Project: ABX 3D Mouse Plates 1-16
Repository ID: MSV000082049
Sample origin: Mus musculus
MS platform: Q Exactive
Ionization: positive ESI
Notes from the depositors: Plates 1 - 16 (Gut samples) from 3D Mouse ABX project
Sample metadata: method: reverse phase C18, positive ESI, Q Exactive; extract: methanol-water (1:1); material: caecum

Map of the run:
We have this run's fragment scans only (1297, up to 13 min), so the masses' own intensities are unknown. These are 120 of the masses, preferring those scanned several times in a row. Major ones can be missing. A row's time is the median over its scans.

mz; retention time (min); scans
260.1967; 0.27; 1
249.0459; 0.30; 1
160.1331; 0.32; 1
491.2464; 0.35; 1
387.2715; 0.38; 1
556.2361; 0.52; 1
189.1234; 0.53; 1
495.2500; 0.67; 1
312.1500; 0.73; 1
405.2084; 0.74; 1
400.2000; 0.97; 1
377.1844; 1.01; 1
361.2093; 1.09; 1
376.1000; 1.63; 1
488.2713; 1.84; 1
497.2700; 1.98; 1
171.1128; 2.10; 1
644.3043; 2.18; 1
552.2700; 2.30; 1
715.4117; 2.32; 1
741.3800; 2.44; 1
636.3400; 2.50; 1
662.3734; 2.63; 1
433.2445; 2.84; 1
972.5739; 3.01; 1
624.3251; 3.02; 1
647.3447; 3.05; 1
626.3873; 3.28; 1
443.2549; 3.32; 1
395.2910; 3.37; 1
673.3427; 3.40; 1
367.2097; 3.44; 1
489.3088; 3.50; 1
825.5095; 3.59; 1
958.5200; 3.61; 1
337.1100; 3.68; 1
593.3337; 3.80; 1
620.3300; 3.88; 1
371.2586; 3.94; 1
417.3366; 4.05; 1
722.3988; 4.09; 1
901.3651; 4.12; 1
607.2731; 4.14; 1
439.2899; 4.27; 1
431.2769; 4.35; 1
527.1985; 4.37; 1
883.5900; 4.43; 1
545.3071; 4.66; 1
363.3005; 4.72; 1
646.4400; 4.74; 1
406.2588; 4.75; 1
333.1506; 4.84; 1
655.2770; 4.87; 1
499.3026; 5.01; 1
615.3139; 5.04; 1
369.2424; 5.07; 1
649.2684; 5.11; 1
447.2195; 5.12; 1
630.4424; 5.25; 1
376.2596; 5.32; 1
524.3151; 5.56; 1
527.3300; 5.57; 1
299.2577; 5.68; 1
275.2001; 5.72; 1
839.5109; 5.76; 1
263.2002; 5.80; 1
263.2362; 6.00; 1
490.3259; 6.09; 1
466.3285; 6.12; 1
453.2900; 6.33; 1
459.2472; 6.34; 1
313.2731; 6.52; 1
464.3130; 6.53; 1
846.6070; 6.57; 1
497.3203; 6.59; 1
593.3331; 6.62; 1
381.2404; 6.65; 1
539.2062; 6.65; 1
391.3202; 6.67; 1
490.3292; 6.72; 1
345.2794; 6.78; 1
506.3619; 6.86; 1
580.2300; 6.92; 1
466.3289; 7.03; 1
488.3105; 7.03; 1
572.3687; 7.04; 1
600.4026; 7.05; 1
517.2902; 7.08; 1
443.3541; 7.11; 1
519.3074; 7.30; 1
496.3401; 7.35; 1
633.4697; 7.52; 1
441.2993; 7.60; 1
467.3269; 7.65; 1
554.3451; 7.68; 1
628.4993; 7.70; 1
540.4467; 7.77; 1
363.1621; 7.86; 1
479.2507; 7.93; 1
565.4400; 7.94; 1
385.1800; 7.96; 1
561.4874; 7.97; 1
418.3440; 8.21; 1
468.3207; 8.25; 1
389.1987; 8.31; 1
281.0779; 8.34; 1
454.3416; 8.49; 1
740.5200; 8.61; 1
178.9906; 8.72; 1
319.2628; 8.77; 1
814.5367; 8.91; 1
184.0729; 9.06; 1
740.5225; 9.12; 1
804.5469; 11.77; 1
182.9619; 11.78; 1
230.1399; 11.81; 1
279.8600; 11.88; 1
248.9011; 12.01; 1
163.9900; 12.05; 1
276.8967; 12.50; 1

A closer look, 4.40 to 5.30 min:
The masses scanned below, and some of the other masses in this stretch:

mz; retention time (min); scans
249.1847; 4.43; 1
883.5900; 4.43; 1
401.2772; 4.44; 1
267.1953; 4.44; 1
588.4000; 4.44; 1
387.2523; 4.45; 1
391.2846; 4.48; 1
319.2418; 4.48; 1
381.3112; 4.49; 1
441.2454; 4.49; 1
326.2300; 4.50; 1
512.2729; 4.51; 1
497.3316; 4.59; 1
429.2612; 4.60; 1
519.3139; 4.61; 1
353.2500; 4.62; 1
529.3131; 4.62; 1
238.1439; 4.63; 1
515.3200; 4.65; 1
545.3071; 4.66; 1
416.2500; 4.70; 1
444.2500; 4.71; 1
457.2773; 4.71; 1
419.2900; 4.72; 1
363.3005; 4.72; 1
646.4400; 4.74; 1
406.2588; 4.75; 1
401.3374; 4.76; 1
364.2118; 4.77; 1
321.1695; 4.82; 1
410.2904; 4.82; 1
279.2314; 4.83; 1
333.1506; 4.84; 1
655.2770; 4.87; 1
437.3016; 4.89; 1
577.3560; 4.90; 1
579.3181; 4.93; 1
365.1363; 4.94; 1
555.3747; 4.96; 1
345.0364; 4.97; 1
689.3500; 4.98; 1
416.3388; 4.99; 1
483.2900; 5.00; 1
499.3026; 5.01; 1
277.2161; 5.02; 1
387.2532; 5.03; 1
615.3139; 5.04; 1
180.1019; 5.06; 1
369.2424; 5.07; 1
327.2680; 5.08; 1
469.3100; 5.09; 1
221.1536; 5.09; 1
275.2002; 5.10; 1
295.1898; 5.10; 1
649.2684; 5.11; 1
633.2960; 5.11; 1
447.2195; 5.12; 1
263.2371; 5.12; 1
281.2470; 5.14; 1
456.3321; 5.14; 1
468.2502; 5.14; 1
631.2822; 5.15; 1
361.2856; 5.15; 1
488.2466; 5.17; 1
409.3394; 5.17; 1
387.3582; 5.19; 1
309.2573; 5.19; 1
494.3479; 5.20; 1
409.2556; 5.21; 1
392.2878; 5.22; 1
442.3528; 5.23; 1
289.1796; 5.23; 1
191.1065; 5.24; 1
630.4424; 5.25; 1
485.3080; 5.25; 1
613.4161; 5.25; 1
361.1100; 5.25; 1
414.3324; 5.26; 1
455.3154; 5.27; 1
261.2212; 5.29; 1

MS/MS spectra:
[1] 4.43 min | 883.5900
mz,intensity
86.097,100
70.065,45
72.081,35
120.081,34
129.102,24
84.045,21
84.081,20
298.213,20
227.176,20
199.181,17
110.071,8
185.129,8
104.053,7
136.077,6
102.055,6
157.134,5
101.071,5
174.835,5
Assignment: Fragments with one fitting formula: 157.134 C8H17N2O+, 129.102 C6H13N2O+, 120.081 C8H10N+, 110.071 C5H8N3+, 102.055 C4H8NO2+, 86.097 C5H12N+, 84.081 C5H10N+, 84.045 C4H6NO+, 72.081 C4H10N+, 70.065 C4H8N+.

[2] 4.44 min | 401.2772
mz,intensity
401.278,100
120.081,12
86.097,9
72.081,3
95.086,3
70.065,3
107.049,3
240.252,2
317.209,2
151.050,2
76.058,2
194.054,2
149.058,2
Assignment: Ion C22H38N2NaO3+, likely [M+Na]+ of C22H38N2O3; structure open. This ion alone may not settle the call.
Fragment ions:
  70.065 C4H8N+
  72.081 C4H10N+
  86.097 C5H12N+
  95.086 C7H11+
  107.049 C7H7O+
  120.081 C8H10N+
  149.058 C7H10NaO2+
  151.050 C7H7N2O2+
  317.209 C18H30NaO3+
  401.278 C22H38N2NaO3+ (precursor)

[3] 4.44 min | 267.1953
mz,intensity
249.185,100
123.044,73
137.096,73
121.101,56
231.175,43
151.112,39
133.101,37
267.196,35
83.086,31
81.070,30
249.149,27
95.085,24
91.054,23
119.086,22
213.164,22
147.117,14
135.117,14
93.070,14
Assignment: Ion formula C16H27O3+; adduct and structure open.
Fragment ions:
  81.070 C6H9+
  83.086 C6H11+
  91.054 C7H7+
  93.070 C7H9+
  95.085 C7H11+
  119.086 C9H11+
  121.101 C9H13+
  123.044 C7H7O2+
  133.101 C10H13+
  135.117 C10H15+
  137.096 C9H13O+
  147.117 C11H15+
  151.112 C10H15O+
  213.164 C16H21+
  231.175 C16H23O+
  249.185 C16H25O2+
  267.196 C16H27O3+ (precursor)

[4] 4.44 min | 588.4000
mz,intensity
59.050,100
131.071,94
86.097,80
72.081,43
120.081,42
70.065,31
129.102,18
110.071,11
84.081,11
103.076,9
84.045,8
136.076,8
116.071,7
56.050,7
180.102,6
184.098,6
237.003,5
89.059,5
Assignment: Candidate ion formulas, none certain: C33H54N3O6+ 0.44. Fragments with one fitting formula: 136.076 C8H10NO+, 131.071 C6H11O3+, 129.102 C6H13N2O+, 120.081 C8H10N+, 116.071 C5H10NO2+, 110.071 C5H8N3+, 103.076 C5H11O2+, 86.097 C5H12N+, 84.081 C5H10N+, 84.045 C4H6NO+, 72.081 C4H10N+, 70.065 C4H8N+, 59.050 C3H7O+, 56.050 C3H6N+.

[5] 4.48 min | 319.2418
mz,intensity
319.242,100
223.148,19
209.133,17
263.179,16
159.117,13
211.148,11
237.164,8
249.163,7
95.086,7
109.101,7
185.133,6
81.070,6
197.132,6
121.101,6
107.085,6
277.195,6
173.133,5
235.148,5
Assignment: Ion formula probably C24H31+. A better scan would help confirm this.
Fragment ions:
  81.070 C6H9+
  95.086 C7H11+
  107.085 C8H11+
  109.101 C8H13+
  121.101 C9H13+
  159.117 C12H15+
  173.133 C13H17+
  185.133 C14H17+
  197.132 C15H17+
  209.133 C16H17+
  211.148 C16H19+
  223.148 C17H19+
  235.148 C18H19+
  237.164 C18H21+
  249.163 C19H21+
  263.179 C20H23+
  277.195 C21H25+
  319.242 C24H31+ (precursor)

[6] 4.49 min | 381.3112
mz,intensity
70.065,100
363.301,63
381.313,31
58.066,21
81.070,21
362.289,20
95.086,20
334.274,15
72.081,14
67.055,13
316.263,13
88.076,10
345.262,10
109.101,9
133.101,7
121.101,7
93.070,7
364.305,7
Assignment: Ion formula probably C22H41N2O3+. A better scan would help confirm this.
Fragment ions:
  58.066 C3H8N+
  67.055 C5H7+
  70.065 C4H8N+
  72.081 C4H10N+
  81.070 C6H9+
  88.076 C4H10NO+
  93.070 C7H9+
  95.086 C7H11+
  109.101 C8H13+
  121.101 C9H13+
  133.101 C10H13+
  316.263 C21H34NO+
  334.274 C21H36NO2+
  363.301 C22H39N2O2+
  381.313 C22H41N2O3+ (precursor)

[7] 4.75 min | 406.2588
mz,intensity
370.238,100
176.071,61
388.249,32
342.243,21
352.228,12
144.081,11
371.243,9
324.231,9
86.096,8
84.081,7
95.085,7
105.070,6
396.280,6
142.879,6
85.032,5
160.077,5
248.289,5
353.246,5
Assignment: Ion formula C23H36NO5+; adduct and structure open.
Fragment ions:
  84.081 C5H10N+
  86.096 C5H12N+
  95.085 C7H11+
  105.070 C8H9+
  144.081 C10H10N+
  176.071 C10H10NO2+
  324.231 C22H30NO+
  342.243 C22H32NO2+
  352.228 C23H30NO2+
  370.238 C23H32NO3+
  388.249 C23H34NO4+

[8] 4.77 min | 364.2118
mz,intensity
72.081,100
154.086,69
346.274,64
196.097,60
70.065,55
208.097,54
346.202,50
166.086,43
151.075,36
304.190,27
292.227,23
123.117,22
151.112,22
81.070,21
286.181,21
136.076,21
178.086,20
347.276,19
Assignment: Ion C20H30NO5+, likely [M+H]+ of C20H29NO5; structure open.
Fragment ions:
  70.065 C4H8N+
  72.081 C4H10N+
  81.070 C6H9+
  123.117 C9H15+
  136.076 C8H10NO+
  151.075 C9H11O2+
  151.112 C10H15O+
  154.086 C8H12NO2+
  166.086 C9H12NO2+
  178.086 C10H12NO2+
  196.097 C10H14NO3+
  208.097 C11H14NO3+
  286.181 C18H24NO2+
  292.227 C18H30NO2+
  346.202 C20H28NO4+

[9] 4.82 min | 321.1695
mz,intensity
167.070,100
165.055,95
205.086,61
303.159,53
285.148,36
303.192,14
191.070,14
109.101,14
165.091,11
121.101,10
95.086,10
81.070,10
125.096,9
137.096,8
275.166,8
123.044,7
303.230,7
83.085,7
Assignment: Ion formula C18H25O5+; adduct and structure open.
Fragment ions:
  81.070 C6H9+
  83.085 C6H11+
  95.086 C7H11+
  109.101 C8H13+
  121.101 C9H13+
  123.044 C7H7O2+
  125.096 C8H13O+
  137.096 C9H13O+
  165.055 C9H9O3+
  165.091 C10H13O2+
  167.070 C9H11O3+
  191.070 C11H11O3+
  205.086 C12H13O3+
  285.148 C18H21O3+
  303.159 C18H23O4+

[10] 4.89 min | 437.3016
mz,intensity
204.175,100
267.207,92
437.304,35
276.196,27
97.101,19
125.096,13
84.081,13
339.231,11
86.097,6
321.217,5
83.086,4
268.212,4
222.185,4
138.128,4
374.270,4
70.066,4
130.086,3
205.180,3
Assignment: Ion formula C24H41N2O5+; adduct and structure open.
Fragment ions:
  83.086 C6H11+
  84.081 C5H10N+
  86.097 C5H12N+
  97.101 C7H13+
  125.096 C8H13O+
  204.175 C14H22N+
  222.185 C14H24NO+
  267.207 C15H27N2O2+
  276.196 C17H26NO2+
  321.217 C18H29N2O3+
  437.304 C24H41N2O5+ (precursor)

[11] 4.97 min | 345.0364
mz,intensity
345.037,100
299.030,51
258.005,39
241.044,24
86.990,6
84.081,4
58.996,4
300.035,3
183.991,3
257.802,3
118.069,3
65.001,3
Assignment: Ion C16H13N2O3S2+, likely [M+H]+ of C16H12N2O3S2; structure open.
Fragment ions:
  58.996 C2H3S+
  86.990 C3H3OS+
  258.005 C13H8NOS2+
  299.030 C15H11N2OS2+
  345.037 C16H13N2O3S2+ (precursor)
Ranked candidates for C16H12N2O3S2 [M+H]+:
  O=C(O)C1CSC(C2=NC3=CC(C=c4cc(O)ccc4=C3)S2)=N1: 0.12
  COc1ccc2c(ccc3nc(C4=NC(C(=O)O)CS4)sc32)c1 (in silico): 0.10
  O=C(O)C1CSC(c2cc(O)c3c(c2)Sc2ccccc2N3)=N1 (in silico): 0.03
  not listed: 0.75

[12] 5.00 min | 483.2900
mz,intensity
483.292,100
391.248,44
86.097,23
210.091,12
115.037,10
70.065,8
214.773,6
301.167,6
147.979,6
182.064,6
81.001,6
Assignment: Fragments with one fitting formula: 86.097 C5H12N+, 70.065 C4H8N+.

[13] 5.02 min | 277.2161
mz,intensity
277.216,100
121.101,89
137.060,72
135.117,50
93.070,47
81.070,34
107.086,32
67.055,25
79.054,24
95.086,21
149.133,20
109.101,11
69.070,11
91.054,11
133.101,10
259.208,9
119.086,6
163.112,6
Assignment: Ion formula C18H29O2+; adduct and structure open. Class: Fatty Acyls.
Fragment ions:
  67.055 C5H7+
  69.070 C5H9+
  79.054 C6H7+
  81.070 C6H9+
  91.054 C7H7+
  93.070 C7H9+
  95.086 C7H11+
  107.086 C8H11+
  109.101 C8H13+
  119.086 C9H11+
  121.101 C9H13+
  133.101 C10H13+
  135.117 C10H15+
  137.060 C8H9O2+
  149.133 C11H17+
  163.112 C11H15O+
  277.216 C18H29O2+ (precursor)

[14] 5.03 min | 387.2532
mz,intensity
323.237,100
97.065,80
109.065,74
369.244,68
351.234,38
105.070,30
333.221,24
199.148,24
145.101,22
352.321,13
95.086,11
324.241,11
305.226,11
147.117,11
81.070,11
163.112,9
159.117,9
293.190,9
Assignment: Ion formula C24H35O4+; adduct and structure open. Class: Steroids and steroid derivatives.
Fragment ions:
  81.070 C6H9+
  95.086 C7H11+
  97.065 C6H9O+
  105.070 C8H9+
  109.065 C7H9O+
  145.101 C11H13+
  147.117 C11H15+
  159.117 C12H15+
  163.112 C11H15O+
  199.148 C15H19+
  293.190 C21H25O+
  305.226 C23H29+
  323.237 C23H31O+
  333.221 C24H29O+
  369.244 C24H33O3+

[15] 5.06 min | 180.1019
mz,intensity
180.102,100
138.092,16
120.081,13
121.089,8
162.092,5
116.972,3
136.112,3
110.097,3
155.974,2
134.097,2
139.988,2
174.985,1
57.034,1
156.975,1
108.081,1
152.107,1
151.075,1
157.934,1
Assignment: Ion formula C10H14NO2+; adduct and structure open.
Fragment ions:
  57.034 C3H5O+
  108.081 C7H10N+
  110.097 C7H12N+
  120.081 C8H10N+
  121.089 C8H11N+•
  134.097 C9H12N+
  136.112 C9H14N+
  138.092 C8H12NO+
  151.075 C9H11O2+
  152.107 C9H14NO+
  162.092 C10H12NO+
  180.102 C10H14NO2+ (precursor)

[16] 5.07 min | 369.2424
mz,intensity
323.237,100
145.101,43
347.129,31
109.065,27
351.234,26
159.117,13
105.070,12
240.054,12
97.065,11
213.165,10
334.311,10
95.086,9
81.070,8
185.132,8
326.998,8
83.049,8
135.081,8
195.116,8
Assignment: Ion formula C24H33O3+; adduct and structure open.
Fragment ions:
  81.070 C6H9+
  83.049 C5H7O+
  95.086 C7H11+
  97.065 C6H9O+
  105.070 C8H9+
  109.065 C7H9O+
  135.081 C9H11O+
  145.101 C11H13+
  159.117 C12H15+
  185.132 C14H17+
  195.116 C15H15+
  213.165 C16H21+
  323.237 C23H31O+

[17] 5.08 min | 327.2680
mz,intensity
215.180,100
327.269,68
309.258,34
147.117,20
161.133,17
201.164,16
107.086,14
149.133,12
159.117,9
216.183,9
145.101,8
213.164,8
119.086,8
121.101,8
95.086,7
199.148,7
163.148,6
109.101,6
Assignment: Ion formula C23H35O+; adduct and structure open. Class: Steroids and steroid derivatives.
Fragment ions:
  95.086 C7H11+
  107.086 C8H11+
  109.101 C8H13+
  119.086 C9H11+
  121.101 C9H13+
  145.101 C11H13+
  147.117 C11H15+
  149.133 C11H17+
  159.117 C12H15+
  161.133 C12H17+
  163.148 C12H19+
  199.148 C15H19+
  201.164 C15H21+
  213.164 C16H21+
  215.180 C16H23+
  309.258 C23H33+
  327.269 C23H35O+ (precursor)
Ranked candidates for C23H34O [M+H]+:
  C=C1C=CCC23CCC4C(CCC5CC(O)CCC54C)C2CCC13: 0.07
  C#CC(C)C1CCC2C3CC=C4CC(O)CCC4(C)C3CCC12C: 0.06
  CC1CC(O)CC2CCC3=C4CCC5CCCCC5C4=CCC3C12: 0.03
  not listed: 0.84

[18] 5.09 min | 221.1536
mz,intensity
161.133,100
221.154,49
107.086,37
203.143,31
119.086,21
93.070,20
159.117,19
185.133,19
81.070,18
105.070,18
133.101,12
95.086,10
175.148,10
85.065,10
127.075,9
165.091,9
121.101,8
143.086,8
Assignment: Ion C14H21O2+, likely [M+H]+ of C14H20O2; structure open.
Fragment ions:
  81.070 C6H9+
  85.065 C5H9O+
  93.070 C7H9+
  95.086 C7H11+
  105.070 C8H9+
  107.086 C8H11+
  119.086 C9H11+
  121.101 C9H13+
  127.075 C7H11O2+
  133.101 C10H13+
  143.086 C11H11+
  159.117 C12H15+
  161.133 C12H17+
  165.091 C10H13O2+
  175.148 C13H19+
  185.133 C14H17+
  203.143 C14H19O+
  221.154 C14H21O2+ (precursor)

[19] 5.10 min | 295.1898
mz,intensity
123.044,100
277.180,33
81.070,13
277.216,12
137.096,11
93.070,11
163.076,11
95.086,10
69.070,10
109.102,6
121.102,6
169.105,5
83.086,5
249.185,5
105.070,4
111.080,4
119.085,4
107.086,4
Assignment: Ion formula C17H27O4+; adduct and structure open.
Fragment ions:
  69.070 C5H9+
  81.070 C6H9+
  83.086 C6H11+
  93.070 C7H9+
  95.086 C7H11+
  105.070 C8H9+
  109.102 C8H13+
  121.102 C9H13+
  123.044 C7H7O2+
  137.096 C9H13O+
  163.076 C10H11O2+
  249.185 C16H25O2+
  277.180 C17H25O3+

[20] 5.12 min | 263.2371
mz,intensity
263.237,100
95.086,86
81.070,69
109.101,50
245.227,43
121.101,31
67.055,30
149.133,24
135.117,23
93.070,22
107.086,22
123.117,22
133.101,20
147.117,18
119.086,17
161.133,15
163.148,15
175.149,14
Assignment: Ion formula C18H31O+; adduct and structure open. Class: Fatty Acyls.
Fragment ions:
  67.055 C5H7+
  81.070 C6H9+
  93.070 C7H9+
  95.086 C7H11+
  107.086 C8H11+
  109.101 C8H13+
  119.086 C9H11+
  121.101 C9H13+
  123.117 C9H15+
  133.101 C10H13+
  135.117 C10H15+
  147.117 C11H15+
  149.133 C11H17+
  161.133 C12H17+
  163.148 C12H19+
  175.149 C13H19+
  245.227 C18H29+
  263.237 C18H31O+ (precursor)

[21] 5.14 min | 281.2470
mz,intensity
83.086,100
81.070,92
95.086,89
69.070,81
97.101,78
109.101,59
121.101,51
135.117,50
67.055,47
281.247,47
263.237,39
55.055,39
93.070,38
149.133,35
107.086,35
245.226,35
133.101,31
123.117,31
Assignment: Ion formula C18H33O2+; adduct and structure open. Class: Fatty Acyls.
Fragment ions:
  55.055 C4H7+
  67.055 C5H7+
  69.070 C5H9+
  81.070 C6H9+
  83.086 C6H11+
  93.070 C7H9+
  95.086 C7H11+
  97.101 C7H13+
  107.086 C8H11+
  109.101 C8H13+
  121.101 C9H13+
  123.117 C9H15+
  133.101 C10H13+
  135.117 C10H15+
  149.133 C11H17+
  245.226 C18H29+
  263.237 C18H31O+
  281.247 C18H33O2+ (precursor)

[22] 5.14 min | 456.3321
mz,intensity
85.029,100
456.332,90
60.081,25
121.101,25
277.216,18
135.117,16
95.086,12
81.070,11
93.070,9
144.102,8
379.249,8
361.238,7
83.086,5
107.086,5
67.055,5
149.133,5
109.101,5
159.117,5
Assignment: Lipid: CAR 18:2;O2 (C25H45NO6, [M+H]+).
Fragment ions:
  60.081 C3H10N+
  67.055 C5H7+
  81.070 C6H9+
  83.086 C6H11+
  85.029 C4H5O2+
  93.070 C7H9+
  95.086 C7H11+
  107.086 C8H11+
  109.101 C8H13+
  121.101 C9H13+
  135.117 C10H15+
  144.102 C7H14NO2+
  149.133 C11H17+
  159.117 C12H15+
  277.216 C18H29O2+
  361.238 C22H33O4+
  379.249 C22H35O5+
  456.332 C25H46NO6+ (precursor)

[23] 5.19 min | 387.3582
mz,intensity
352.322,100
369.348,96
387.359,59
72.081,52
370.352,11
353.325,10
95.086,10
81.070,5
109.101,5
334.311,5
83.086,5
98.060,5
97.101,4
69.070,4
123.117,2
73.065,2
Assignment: Ion C22H47N2O3+, likely [M+H]+ of C22H46N2O3; structure open.
Fragment ions:
  69.070 C5H9+
  72.081 C4H10N+
  81.070 C6H9+
  83.086 C6H11+
  95.086 C7H11+
  97.101 C7H13+
  98.060 C5H8NO+
  109.101 C8H13+
  334.311 C22H40NO+
  352.322 C22H42NO2+
  369.348 C22H45N2O2+
  387.359 C22H47N2O3+ (precursor)
Ranked candidates for C22H46N2O3 [M+H]+:
  CCCCCCCCC(O)C(O)CCCCCCCC(=O)NCCCCN (in silico): 0.11
  not listed: 0.89

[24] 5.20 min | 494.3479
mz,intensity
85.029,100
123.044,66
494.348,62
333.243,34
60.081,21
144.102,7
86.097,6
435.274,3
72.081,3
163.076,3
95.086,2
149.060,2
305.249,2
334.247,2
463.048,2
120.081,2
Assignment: [M+H]+ of CAR 21:4;O2, C28H47NO6 (rule-based lipid annotation).
Fragment ions:
  60.081 C3H10N+
  85.029 C4H5O2+
  86.097 C5H12N+
  123.044 C7H7O2+
  144.102 C7H14NO2+
  333.243 C21H33O3+
  494.348 C28H48NO6+ (precursor)

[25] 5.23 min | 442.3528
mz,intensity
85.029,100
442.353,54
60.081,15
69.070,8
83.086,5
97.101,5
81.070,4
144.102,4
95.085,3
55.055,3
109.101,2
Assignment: Level 3: CAR 18:1;O | C25H47NO5 | [M+H]+.
Fragment ions:
  60.081 C3H10N+
  69.070 C5H9+
  81.070 C6H9+
  83.086 C6H11+
  85.029 C4H5O2+
  97.101 C7H13+
  144.102 C7H14NO2+
  442.353 C25H48NO5+ (precursor)

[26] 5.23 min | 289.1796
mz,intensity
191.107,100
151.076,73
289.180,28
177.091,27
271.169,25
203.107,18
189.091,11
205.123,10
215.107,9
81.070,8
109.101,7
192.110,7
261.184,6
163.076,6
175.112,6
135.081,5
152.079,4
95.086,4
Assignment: Ion formula C18H25O3+; adduct and structure open.
Fragment ions:
  81.070 C6H9+
  95.086 C7H11+
  109.101 C8H13+
  135.081 C9H11O+
  151.076 C9H11O2+
  163.076 C10H11O2+
  175.112 C12H15O+
  177.091 C11H13O2+
  189.091 C12H13O2+
  191.107 C12H15O2+
  203.107 C13H15O2+
  205.123 C13H17O2+
  215.107 C14H15O2+
  261.184 C17H25O2+
  271.169 C18H23O2+
  289.180 C18H25O3+ (precursor)

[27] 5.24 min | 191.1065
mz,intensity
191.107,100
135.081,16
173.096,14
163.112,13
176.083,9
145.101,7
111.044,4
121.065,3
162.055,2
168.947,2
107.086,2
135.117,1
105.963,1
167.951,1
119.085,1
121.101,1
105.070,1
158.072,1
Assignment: Ion formula C12H15O2+; adduct and structure open.
Fragment ions:
  105.070 C8H9+
  107.086 C8H11+
  111.044 C6H7O2+
  119.085 C9H11+
  121.065 C8H9O+
  121.101 C9H13+
  135.081 C9H11O+
  135.117 C10H15+
  145.101 C11H13+
  163.112 C11H15O+
  173.096 C12H13O+
  176.083 C11H12O2+•
  191.107 C12H15O2+ (precursor)

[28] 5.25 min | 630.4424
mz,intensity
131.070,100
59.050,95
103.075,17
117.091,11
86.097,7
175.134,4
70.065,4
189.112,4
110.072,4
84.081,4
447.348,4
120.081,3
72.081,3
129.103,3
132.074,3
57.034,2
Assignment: Ion C30H64NO12+, likely [M+NH4]+ of C30H60O12; structure open.
Fragment ions:
  59.050 C3H7O+
  103.075 C5H11O2+
  117.091 C6H13O2+
  131.070 C6H11O3+
  189.112 C9H17O4+
Ranked candidates for C30H60O12 [M+NH4]+:
  CC(O)COC(C)COC(C)COC(C)COC(C)COC(C)COC(C)COC(C)COC(C)COC(C)C(=O)O (in silico): 0.11
  CC(O)COC(C)COC(C)COC(C)COC(C)COC(C)COC(C)COC(C)COC(C)COCCC(=O)O: 0.04
  not listed: 0.85

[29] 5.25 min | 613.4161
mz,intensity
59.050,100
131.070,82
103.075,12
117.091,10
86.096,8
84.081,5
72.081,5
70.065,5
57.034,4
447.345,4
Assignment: Elutes with scan 28, and together they fit one molecule, C30H60O12, as [M+NH4]+ there and [M+H]+ here. The ion is then C30H61O12+.
Fragment ions:
  57.034 C3H5O+
  59.050 C3H7O+
  103.075 C5H11O2+
  117.091 C6H13O2+
  131.070 C6H11O3+

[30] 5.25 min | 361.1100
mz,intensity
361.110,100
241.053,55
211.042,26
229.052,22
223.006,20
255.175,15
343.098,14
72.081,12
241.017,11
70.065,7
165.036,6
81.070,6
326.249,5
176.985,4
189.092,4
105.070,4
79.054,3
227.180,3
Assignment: Candidate ion formulas, none certain: C22H18ClN2O+ 0.50. Fragments with one fitting formula: 105.070 C8H9+, 81.070 C6H9+, 79.054 C6H7+, 72.081 C4H10N+, 70.065 C4H8N+.

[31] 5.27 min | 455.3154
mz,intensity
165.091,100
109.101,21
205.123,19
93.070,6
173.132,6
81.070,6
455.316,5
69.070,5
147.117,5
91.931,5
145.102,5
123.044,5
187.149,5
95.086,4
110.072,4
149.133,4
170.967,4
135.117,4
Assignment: Ion formula C29H43O4+; adduct and structure open. Class: Prenol lipids.
Fragment ions:
  69.070 C5H9+
  81.070 C6H9+
  93.070 C7H9+
  95.086 C7H11+
  109.101 C8H13+
  123.044 C7H7O2+
  135.117 C10H15+
  145.102 C11H13+
  147.117 C11H15+
  149.133 C11H17+
  165.091 C10H13O2+
  173.132 C13H17+
  187.149 C14H19+
  205.123 C13H17O2+
  455.316 C29H43O4+ (precursor)
Ranked candidates:
  13'-carboxy-alpha-tocotrienol, CC(=CCCC(C)=CCCC1(C)CCc2c(C)c(O)c(C)c(C)c2O1)CCC=C(C)C(=O)O as [M+H]+: 0.25
  COc1cc(C)c(OC)c(CC=C(C)CC(=O)C=C(C)CCC=C(C)CCC(O)C(C)(C)O)c1 as [M+H-H2O]+: 0.06
  not listed: 0.69

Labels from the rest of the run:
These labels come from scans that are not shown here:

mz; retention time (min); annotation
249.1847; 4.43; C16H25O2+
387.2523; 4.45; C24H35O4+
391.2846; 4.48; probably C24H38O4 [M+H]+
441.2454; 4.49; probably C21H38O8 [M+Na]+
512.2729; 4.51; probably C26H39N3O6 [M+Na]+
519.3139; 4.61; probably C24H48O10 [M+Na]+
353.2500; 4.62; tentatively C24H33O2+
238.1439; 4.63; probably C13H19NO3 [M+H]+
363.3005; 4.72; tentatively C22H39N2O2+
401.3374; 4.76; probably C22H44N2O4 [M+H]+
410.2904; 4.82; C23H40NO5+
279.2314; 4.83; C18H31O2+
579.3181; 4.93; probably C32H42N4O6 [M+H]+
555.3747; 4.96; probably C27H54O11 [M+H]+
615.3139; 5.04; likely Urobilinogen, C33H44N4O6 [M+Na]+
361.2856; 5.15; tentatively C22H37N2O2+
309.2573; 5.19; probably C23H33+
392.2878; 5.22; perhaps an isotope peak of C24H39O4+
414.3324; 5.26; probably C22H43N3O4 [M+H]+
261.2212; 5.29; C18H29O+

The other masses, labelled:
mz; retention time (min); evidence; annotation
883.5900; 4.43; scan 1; not assigned
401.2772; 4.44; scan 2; probably C22H38N2O3 [M+Na]+
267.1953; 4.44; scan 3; C16H27O3+
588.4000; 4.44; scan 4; not assigned
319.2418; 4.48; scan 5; tentatively C24H31+
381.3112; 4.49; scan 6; tentatively C22H41N2O3+
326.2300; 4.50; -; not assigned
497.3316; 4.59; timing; probably [M+H]+ of the molecule that gives 519.3139 (C24H48O10)
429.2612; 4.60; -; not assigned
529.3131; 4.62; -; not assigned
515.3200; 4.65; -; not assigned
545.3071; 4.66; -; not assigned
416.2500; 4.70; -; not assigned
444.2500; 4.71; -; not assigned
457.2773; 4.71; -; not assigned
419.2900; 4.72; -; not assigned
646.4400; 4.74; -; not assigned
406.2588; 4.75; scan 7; C23H36NO5+
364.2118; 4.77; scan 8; probably C20H29NO5 [M+H]+
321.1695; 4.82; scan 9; C18H25O5+
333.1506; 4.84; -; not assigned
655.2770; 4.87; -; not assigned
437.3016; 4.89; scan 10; C24H41N2O5+
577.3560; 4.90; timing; probably [M+Na]+ of the molecule that gives 555.3747 (C27H54O11)
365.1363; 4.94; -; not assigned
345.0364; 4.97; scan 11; probably C16H12N2O3S2 [M+H]+
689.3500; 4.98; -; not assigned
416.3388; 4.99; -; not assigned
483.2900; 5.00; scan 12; not assigned
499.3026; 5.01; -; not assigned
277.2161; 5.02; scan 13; C18H29O2+
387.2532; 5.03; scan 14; C24H35O4+
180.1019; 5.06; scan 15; C10H14NO2+
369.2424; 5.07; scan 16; C24H33O3+
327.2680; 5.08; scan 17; C23H35O+
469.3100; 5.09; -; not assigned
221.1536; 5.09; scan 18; probably C14H20O2 [M+H]+
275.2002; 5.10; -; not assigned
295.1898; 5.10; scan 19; C17H27O4+
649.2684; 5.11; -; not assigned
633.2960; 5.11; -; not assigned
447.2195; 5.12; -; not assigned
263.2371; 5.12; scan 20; C18H31O+
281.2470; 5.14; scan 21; C18H33O2+
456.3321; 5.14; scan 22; CAR 18:2;O2, C25H45NO6 [M+H]+
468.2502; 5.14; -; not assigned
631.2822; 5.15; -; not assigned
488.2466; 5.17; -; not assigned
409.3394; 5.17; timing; probably [M+Na]+ of the molecule that gives 387.3582 (C22H46N2O3)
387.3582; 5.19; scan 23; probably C22H46N2O3 [M+H]+
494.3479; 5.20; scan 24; CAR 21:4;O2, C28H47NO6 [M+H]+
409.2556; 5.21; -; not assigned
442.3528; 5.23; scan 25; CAR 18:1;O, C25H47NO5 [M+H]+
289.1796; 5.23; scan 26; C18H25O3+
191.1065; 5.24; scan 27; C12H15O2+
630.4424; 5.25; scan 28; probably C30H60O12 [M+NH4]+
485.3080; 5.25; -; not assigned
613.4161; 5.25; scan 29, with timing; probably [M+H]+ of the molecule that gives 630.4424 (C30H60O12)
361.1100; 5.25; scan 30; not assigned
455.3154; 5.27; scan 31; C29H43O4+

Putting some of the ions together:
- At 4.61 min, 2 masses probably come from one molecule, C24H48O10: 519.3139 [M+Na]+ and 497.3316 [M+H]+.
- At 4.96 min, 2 masses probably come from one molecule, C27H54O11: 555.3747 [M+H]+ and 577.3560 [M+Na]+.
- At 5.19 min, 2 masses probably come from one molecule, C22H46N2O3: 387.3582 [M+H]+ and 409.3394 [M+Na]+.
- At 5.25 min, 2 masses probably come from one molecule, C30H60O12: 630.4424 [M+NH4]+ and 613.4161 [M+H]+.